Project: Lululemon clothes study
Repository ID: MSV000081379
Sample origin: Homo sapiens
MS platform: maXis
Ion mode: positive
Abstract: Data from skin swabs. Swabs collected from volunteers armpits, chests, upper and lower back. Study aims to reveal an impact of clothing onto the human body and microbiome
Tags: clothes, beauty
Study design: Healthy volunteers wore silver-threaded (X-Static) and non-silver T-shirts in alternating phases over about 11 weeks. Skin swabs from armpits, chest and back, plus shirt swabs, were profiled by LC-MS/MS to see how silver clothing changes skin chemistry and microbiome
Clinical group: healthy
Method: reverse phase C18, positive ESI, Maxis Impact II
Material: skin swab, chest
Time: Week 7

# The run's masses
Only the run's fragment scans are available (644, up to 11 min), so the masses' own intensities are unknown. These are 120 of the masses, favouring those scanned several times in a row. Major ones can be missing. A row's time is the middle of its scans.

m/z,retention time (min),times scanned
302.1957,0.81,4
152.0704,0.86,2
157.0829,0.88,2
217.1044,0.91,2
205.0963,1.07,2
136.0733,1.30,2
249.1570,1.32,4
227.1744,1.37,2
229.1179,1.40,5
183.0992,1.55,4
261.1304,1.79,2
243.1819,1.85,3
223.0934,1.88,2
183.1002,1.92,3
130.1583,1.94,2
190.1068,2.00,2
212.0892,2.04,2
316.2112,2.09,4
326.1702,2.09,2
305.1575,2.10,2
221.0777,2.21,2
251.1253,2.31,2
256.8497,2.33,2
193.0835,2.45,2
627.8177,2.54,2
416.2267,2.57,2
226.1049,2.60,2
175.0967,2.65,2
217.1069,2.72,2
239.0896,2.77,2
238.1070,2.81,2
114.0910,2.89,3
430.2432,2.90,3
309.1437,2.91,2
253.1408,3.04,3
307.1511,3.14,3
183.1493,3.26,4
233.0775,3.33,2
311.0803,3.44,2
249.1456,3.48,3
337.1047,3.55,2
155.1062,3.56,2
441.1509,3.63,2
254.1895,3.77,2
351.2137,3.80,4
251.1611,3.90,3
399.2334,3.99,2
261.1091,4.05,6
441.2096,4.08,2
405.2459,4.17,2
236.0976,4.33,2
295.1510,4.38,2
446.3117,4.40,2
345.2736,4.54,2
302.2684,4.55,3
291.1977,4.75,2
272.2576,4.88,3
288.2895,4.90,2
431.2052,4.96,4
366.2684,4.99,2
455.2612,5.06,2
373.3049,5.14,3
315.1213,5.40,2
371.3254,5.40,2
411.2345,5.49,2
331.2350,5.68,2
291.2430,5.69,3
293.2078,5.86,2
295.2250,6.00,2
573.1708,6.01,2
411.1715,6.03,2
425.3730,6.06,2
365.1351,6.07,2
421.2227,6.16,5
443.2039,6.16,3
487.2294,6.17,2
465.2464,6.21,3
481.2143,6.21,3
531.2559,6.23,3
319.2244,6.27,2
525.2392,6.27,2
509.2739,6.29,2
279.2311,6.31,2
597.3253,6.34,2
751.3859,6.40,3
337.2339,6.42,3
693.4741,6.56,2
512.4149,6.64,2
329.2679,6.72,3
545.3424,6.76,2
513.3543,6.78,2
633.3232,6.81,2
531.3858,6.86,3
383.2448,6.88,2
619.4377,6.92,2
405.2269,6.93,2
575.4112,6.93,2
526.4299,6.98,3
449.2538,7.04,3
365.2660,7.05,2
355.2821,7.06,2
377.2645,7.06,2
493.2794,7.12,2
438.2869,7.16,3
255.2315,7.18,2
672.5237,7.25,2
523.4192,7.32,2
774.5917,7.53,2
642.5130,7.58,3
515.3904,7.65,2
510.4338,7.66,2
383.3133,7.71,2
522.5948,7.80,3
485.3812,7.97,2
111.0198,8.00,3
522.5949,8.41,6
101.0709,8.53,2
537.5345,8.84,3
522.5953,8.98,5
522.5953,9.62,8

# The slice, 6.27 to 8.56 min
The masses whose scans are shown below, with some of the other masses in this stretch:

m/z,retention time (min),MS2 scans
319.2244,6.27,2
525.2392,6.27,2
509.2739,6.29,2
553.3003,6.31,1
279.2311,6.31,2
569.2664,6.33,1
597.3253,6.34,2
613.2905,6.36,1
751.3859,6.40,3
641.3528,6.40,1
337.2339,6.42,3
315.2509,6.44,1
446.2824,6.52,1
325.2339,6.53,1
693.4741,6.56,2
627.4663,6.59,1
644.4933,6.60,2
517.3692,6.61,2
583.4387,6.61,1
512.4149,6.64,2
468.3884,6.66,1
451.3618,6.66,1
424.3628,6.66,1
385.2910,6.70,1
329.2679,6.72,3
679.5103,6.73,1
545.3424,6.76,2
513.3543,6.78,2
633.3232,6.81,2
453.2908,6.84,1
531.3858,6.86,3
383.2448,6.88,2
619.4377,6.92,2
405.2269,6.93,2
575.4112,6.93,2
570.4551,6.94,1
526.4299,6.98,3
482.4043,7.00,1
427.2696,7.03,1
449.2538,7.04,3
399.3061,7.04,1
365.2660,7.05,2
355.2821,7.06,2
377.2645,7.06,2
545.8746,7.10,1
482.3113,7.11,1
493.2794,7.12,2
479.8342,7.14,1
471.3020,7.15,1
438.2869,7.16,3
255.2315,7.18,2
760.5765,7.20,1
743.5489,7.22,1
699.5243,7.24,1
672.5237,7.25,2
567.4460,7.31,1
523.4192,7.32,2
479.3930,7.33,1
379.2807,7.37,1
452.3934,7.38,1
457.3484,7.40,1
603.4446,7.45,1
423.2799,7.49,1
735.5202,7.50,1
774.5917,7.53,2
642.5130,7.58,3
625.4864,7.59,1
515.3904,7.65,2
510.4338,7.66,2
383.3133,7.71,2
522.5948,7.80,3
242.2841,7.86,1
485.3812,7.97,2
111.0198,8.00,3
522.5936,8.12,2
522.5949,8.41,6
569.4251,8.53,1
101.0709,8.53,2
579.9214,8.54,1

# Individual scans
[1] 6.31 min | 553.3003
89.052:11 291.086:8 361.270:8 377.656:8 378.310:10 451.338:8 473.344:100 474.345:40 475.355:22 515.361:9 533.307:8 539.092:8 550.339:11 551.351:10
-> Tentatively CCCCCCCCCCCCOCCOCCOCCOCCOCCOCCOS(=O)(=O)O or a related isomer (C24H50O10S, [M+Na]+). Class: Organic sulfuric acids and derivatives. This scan alone may not settle the call.
Peaks: 473.344 = C24H50NaO7+ loss of SO3

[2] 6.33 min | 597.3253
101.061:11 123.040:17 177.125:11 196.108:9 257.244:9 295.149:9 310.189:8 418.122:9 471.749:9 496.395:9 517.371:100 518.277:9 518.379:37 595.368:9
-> Tentatively CCCCCCCCCCCCOCCOCCOCCOCCOCCOCCOCCOS(=O)(=O)O or a related isomer (C26H54O11S, [M+Na]+). Class: Organic sulfuric acids and derivatives. This scan alone may not settle the call.
Peaks: 517.371 = C26H54NaO8+ loss of SO3 | 101.061 = C5H9O2+

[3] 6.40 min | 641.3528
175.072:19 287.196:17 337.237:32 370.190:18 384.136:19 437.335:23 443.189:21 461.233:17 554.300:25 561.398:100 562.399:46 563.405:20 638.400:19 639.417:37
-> Tentative composition C28H58NaO12S+. Another ion of the same compound would help confirm this.

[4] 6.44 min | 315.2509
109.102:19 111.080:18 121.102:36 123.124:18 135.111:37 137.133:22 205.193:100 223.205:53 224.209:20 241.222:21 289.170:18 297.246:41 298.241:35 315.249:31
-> Tentative composition C18H35O4+.
Peaks: 297.246 = C18H33O3+ loss of H2O | 223.205 = C15H27O+ loss of C3H8O3 | 205.193 = C15H25+ | 137.133 = C10H17+ loss of C8H18O4 | 121.102 = C9H13+ | 111.080 = C7H11O+ | 109.102 = C8H13+

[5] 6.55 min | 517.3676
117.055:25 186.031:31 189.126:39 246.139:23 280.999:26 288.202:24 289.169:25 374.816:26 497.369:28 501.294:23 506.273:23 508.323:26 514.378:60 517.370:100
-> Tentative composition C26H54NaO8+. Another ion of the same compound would help confirm this. Much of the strong signal is not assigned to this ion.

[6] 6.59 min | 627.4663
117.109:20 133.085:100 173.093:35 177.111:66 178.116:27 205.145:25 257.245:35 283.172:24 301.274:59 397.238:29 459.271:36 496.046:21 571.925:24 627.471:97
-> Likely CCCCCCCCCCCCOCCOCCOCCOCCOCCOCCOCCOCCOCCOCCO or a close isomer (C32H66O11, [M+H]+).

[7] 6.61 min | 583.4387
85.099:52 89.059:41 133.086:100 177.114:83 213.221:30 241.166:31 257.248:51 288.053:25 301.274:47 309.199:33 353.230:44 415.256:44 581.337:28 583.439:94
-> Tentatively Polidocanol, CCCCCCCCCCCCOCCOCCOCCOCCOCCOCCOCCOCCOCCO or a related isomer (C30H62O10, [M+H]+). Class: Organooxygen compounds.
Peaks: 583.439 = precursor | 415.256 = C18H39O10+ loss of C12H24 | 301.274 = C18H37O3+ | 257.248 = C16H33O2+ | 213.221 = C14H29O+ | 177.114 = C8H17O4+ | 133.086 = C6H13O3+ | 89.059 = C4H9O2+

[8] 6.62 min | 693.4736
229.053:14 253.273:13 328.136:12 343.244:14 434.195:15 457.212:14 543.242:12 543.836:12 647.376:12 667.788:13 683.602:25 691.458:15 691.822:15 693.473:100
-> Tentative composition C34H70NaO12+. Another ion of the same compound would help confirm this.

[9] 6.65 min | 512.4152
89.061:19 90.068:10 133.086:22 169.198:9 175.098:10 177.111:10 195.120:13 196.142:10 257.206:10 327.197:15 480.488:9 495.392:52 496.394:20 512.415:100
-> Tentatively Dodecylheptaglycol, CCCCCCCCCCCCOCCOCCOCCOCCOCCOCCOCCO or a related isomer (C26H54O8, [M+NH4]+).

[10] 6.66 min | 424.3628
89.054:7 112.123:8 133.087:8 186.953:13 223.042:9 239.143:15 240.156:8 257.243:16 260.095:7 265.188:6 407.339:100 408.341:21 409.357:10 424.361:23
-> Likely Laureth-5, CCCCCCCCCCCCOCCOCCOCCOCCOCCO or a close isomer (C22H46O6, [M+NH4]+).
Peaks: 424.361 = precursor | 407.339 = C22H47O6+ loss of NH3

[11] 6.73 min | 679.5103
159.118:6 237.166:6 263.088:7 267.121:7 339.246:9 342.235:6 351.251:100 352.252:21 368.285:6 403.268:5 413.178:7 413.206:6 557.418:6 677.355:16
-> Tentatively the lipid MG 16:1 (C19H36O4, [2M+Na]+). Another ion of the same compound would help confirm this.
Peaks: 237.166 = C18H21+ | 159.118 = C12H15+

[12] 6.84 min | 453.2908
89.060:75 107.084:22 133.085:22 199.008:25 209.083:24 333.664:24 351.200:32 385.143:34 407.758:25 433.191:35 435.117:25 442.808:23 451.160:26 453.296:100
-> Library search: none. Formula: undetermined. Low-mass fragments fit 89.060 C4H9O2+. Commonly read as 89.060 (polyethylene glycol unit), though other structures fit.

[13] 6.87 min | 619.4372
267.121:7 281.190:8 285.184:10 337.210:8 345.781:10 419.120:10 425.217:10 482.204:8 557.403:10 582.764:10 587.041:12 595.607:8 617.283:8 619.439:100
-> Tentative composition C31H64NaO10+. Another ion of the same compound would help confirm this.

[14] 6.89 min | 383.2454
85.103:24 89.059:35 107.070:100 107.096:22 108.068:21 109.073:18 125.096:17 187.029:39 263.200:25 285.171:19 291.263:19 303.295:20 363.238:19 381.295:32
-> Ion formula C18H39O6S+; adduct and structure open. This scan alone may not settle the call.

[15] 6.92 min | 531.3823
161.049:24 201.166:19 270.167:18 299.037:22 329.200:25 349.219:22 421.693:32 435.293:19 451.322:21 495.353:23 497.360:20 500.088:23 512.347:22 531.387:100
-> Tentative composition C27H56NaO8+. Another ion of the same compound would help confirm this. Much of the strong signal is not assigned to this ion.

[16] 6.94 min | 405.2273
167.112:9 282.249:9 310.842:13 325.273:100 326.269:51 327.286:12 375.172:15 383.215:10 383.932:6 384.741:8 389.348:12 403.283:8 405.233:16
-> Tentative composition C18H38NaO6S+. Another ion of the same compound would help confirm this.

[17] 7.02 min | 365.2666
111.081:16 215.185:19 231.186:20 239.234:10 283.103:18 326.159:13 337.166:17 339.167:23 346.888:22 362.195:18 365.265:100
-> Tentative composition C20H38NaO4+. Another ion of the same compound would help confirm this.

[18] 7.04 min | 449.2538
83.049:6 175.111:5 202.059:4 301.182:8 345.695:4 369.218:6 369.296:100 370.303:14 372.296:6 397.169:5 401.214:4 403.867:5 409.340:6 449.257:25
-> Likely 2-[2-(2-tetradecoxyethoxy)ethoxy]ethyl hydrogen sulfate, CCCCCCCCCCCCCCOCCOCCOCCOS(=O)(=O)O or a close isomer (C20H42O7S, [M+Na]+).
Peaks: 449.257 = precursor | 369.296 = C20H42NaO4+ loss of SO3 | 301.182 = C14H30NaO3S+ loss of C6H12O4

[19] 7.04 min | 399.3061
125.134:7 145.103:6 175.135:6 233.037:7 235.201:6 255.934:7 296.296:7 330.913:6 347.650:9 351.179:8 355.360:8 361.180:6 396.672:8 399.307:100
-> Tentative composition C21H44NaO5+. Another ion of the same compound would help confirm this.

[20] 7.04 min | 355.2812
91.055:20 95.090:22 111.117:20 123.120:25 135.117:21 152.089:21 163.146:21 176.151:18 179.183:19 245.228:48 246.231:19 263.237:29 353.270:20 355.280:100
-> Tentatively the lipid MG 18:2 (C21H38O4, [M+H]+).

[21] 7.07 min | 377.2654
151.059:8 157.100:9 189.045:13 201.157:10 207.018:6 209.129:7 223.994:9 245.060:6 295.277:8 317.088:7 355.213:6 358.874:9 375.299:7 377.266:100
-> Comes out with scan 20, and the two masses fit one molecule, C21H38O4, as [M+H]+ there and [M+Na]+ here. That would make the ion C21H38NaO4+.

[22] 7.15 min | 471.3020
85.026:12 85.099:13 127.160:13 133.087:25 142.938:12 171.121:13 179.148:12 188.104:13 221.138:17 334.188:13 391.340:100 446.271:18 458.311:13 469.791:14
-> Tentative composition C22H47O8S+. This scan alone may not settle the call.

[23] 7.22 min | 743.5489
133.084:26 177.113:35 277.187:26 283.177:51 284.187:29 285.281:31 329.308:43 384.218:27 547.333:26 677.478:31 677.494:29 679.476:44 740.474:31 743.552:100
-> Tentative composition C38H79O13+. This scan alone may not settle the call. Much of the strong signal is not assigned to this ion.

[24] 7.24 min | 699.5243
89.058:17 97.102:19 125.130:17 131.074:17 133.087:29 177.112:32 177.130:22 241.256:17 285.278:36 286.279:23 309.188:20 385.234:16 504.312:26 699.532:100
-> Tentative composition C36H75O12+. This scan alone may not settle the call.

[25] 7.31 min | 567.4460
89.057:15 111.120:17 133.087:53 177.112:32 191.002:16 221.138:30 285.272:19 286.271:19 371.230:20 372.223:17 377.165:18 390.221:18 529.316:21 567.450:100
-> Ion C30H63O9+, likely [M+H]+ of C30H62O9; structure open. Much of the strong signal is not assigned to this ion.

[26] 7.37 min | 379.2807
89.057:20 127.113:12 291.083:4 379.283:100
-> Ion formula C21H40NaO4+; adduct and structure open. Another ion of the same compound would help confirm this.

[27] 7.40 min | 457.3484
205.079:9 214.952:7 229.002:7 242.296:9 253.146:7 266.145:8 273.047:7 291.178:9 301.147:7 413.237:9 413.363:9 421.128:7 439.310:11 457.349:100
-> Tentative composition C24H50NaO6+. Another ion of the same compound would help confirm this.

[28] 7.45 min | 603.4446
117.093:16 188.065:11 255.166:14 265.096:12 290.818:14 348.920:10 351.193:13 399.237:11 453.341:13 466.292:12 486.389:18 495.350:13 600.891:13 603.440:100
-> Tentative composition C31H64NaO9+. Another ion of the same compound would help confirm this.

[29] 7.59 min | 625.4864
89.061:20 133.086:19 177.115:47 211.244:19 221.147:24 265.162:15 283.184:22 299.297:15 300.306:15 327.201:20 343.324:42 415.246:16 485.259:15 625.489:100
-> Tentative composition C33H69O10+. Another ion of the same compound would help confirm this.

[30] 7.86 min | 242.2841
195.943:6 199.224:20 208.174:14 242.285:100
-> Tentative composition C16H36N+.

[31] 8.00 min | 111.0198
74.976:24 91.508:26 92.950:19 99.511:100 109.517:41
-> Tentative composition C2H8O3P+. This scan alone may not settle the call. Much of the strong signal is not assigned to this ion.

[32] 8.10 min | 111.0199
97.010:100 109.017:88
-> Tentative composition C2H8O3P+. This scan alone may not settle the call. Much of the strong signal is not assigned to this ion.

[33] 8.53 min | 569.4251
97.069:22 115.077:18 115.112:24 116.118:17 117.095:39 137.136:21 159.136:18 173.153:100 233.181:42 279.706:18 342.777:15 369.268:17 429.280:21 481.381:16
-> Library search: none. Formula: undetermined. Low-mass fragments fit 116.118 C5H14N3+, 115.077 C6H11O2+.

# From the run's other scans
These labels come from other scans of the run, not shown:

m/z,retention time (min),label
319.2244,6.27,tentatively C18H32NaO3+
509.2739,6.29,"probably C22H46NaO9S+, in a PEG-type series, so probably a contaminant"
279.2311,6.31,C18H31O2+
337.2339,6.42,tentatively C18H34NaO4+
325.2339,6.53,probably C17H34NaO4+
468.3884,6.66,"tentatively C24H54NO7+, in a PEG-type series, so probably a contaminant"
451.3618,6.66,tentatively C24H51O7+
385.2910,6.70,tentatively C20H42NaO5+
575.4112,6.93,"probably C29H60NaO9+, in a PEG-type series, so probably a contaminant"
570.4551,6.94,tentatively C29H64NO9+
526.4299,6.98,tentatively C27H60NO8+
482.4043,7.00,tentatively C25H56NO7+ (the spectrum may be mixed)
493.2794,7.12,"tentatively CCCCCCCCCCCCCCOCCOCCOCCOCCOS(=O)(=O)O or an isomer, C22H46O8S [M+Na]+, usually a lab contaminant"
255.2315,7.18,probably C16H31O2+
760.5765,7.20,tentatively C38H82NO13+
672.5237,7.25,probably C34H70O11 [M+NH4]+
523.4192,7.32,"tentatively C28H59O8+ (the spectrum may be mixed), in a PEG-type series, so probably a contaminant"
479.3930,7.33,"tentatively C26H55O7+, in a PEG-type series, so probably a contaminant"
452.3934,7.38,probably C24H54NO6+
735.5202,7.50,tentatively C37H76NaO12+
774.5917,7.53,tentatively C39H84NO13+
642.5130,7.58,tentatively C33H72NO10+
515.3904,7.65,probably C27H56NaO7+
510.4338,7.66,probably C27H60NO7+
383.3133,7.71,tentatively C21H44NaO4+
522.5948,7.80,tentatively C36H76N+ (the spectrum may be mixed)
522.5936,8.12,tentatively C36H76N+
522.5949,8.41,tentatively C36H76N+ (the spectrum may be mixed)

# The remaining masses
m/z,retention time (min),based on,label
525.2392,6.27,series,"probably an ethoxylated polymer, in a series with steps of C2H4O"
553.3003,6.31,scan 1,"tentatively CCCCCCCCCCCCOCCOCCOCCOCCOCCOCCOS(=O)(=O)O or an isomer, C24H50O10S [M+Na]+, usually a lab contaminant"
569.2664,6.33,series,"probably an ethoxylated polymer, in a series with steps of C2H4O"
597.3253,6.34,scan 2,"tentatively CCCCCCCCCCCCOCCOCCOCCOCCOCCOCCOCCOS(=O)(=O)O or an isomer, C26H54O11S [M+Na]+, usually a lab contaminant"
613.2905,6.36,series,"probably an ethoxylated polymer, in a series with steps of C2H4O"
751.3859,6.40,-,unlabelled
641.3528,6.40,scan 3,"tentatively C28H58NaO12S+, in a PEG-type series, so probably a contaminant"
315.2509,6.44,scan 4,tentatively C18H35O4+
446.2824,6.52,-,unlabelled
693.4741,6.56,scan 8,tentatively C34H70NaO12+
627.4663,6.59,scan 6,"likely CCCCCCCCCCCCOCCOCCOCCOCCOCCOCCOCCOCCOCCOCCO or an isomer, C32H66O11 [M+H]+, usually a lab contaminant"
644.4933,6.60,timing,"probably [M+NH4]+ of the molecule that gives 627.4663 (likely CCCCCCCCCCCCOCCOCCOCCOCCOCCOCCOCCOCCOCCOCCO or an isomer), usually a lab contaminant"
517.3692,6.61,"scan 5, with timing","probably [M+Na]+ of the molecule that gives 512.4149 (tentatively Dodecylheptaglycol or an isomer), usually a lab contaminant"
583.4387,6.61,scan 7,"tentatively Polidocanol or an isomer, C30H62O10 [M+H]+, usually a lab contaminant"
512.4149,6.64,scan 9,"tentatively Dodecylheptaglycol or an isomer, C26H54O8 [M+NH4]+, usually a lab contaminant"
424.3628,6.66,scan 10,"likely Laureth-5 or an isomer, C22H46O6 [M+NH4]+, usually a lab contaminant"
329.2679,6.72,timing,probably [M+H]+ of the molecule that gives 679.5103 (tentatively MG 16:1)
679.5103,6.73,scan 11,"tentatively MG 16:1, C19H36O4 [2M+Na]+"
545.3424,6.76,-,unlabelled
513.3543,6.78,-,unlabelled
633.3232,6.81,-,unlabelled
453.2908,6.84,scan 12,unlabelled
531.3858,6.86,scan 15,"tentatively C27H56NaO8+ (the spectrum may be mixed), in a PEG-type series, so probably a contaminant"
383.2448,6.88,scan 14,probably C18H39O6S+
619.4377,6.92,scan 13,"tentatively C31H64NaO10+, in a PEG-type series, so probably a contaminant"
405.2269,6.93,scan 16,tentatively C18H38NaO6S+
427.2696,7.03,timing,"probably [M+H]+ of the molecule that gives 449.2538 (C20H42O7S), usually a lab contaminant"
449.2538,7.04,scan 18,"likely 2-[2-(2-tetradecoxyethoxy)ethoxy]ethyl hydrogen sulfate or an isomer, C20H42O7S [M+Na]+, usually a lab contaminant"
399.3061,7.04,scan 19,"tentatively C21H44NaO5+, in a PEG-type series, so probably a contaminant"
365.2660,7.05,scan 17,tentatively C20H38NaO4+
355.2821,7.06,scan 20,"tentatively MG 18:2, C21H38O4 [M+H]+, though it lies in a PEG-type series"
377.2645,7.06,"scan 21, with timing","probably [M+Na]+ of the molecule that gives 355.2821 (tentatively MG 18:2), though it lies in a PEG-type series"
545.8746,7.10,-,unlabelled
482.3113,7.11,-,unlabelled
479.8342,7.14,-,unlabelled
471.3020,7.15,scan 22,tentatively C22H47O8S+
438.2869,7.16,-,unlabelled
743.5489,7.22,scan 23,"tentatively C38H79O13+ (the spectrum may be mixed), in a PEG-type series, so probably a contaminant"
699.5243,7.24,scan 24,"tentatively C36H75O12+, in a PEG-type series, so probably a contaminant"
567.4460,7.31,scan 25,"probably C30H62O9 [M+H]+ (the spectrum may be mixed), in a PEG-type series, so probably a contaminant"
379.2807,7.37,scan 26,probably C21H40NaO4+
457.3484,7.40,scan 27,tentatively C24H50NaO6+
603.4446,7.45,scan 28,tentatively C31H64NaO9+
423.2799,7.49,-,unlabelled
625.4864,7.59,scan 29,tentatively C33H69O10+
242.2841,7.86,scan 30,tentatively C16H36N+
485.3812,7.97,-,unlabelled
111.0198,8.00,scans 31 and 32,tentatively C2H8O3P+ (the spectrum may be mixed)
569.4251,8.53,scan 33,unlabelled
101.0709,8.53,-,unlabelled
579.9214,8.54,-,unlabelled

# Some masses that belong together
- At 6.59 min, 2 masses probably come from one molecule, likely CCCCCCCCCCCCOCCOCCOCCOCCOCCOCCOCCOCCOCCOCCO or an isomer (C32H66O11), usually a lab contaminant: 627.4663 [M+H]+ and 644.4933 [M+NH4]+.
- At 6.64 min, 2 masses probably come from one molecule, tentatively Dodecylheptaglycol or an isomer (C26H54O8), usually a lab contaminant: 512.4149 [M+NH4]+ and 517.3692 [M+Na]+.
- At 6.73 min, 2 masses probably come from one molecule, tentatively MG 16:1 (C19H36O4): 679.5103 [2M+Na]+ and 329.2679 [M+H]+.
- At 7.04 min, 2 masses probably come from one molecule, likely 2-[2-(2-tetradecoxyethoxy)ethoxy]ethyl hydrogen sulfate or an isomer (C20H42O7S), usually a lab contaminant: 449.2538 [M+Na]+ and 427.2696 [M+H]+.
- At 7.06 min, 2 masses probably come from one molecule, tentatively MG 18:2 (C21H38O4), though it lies in a PEG-type series: 355.2821 [M+H]+ and 377.2645 [M+Na]+.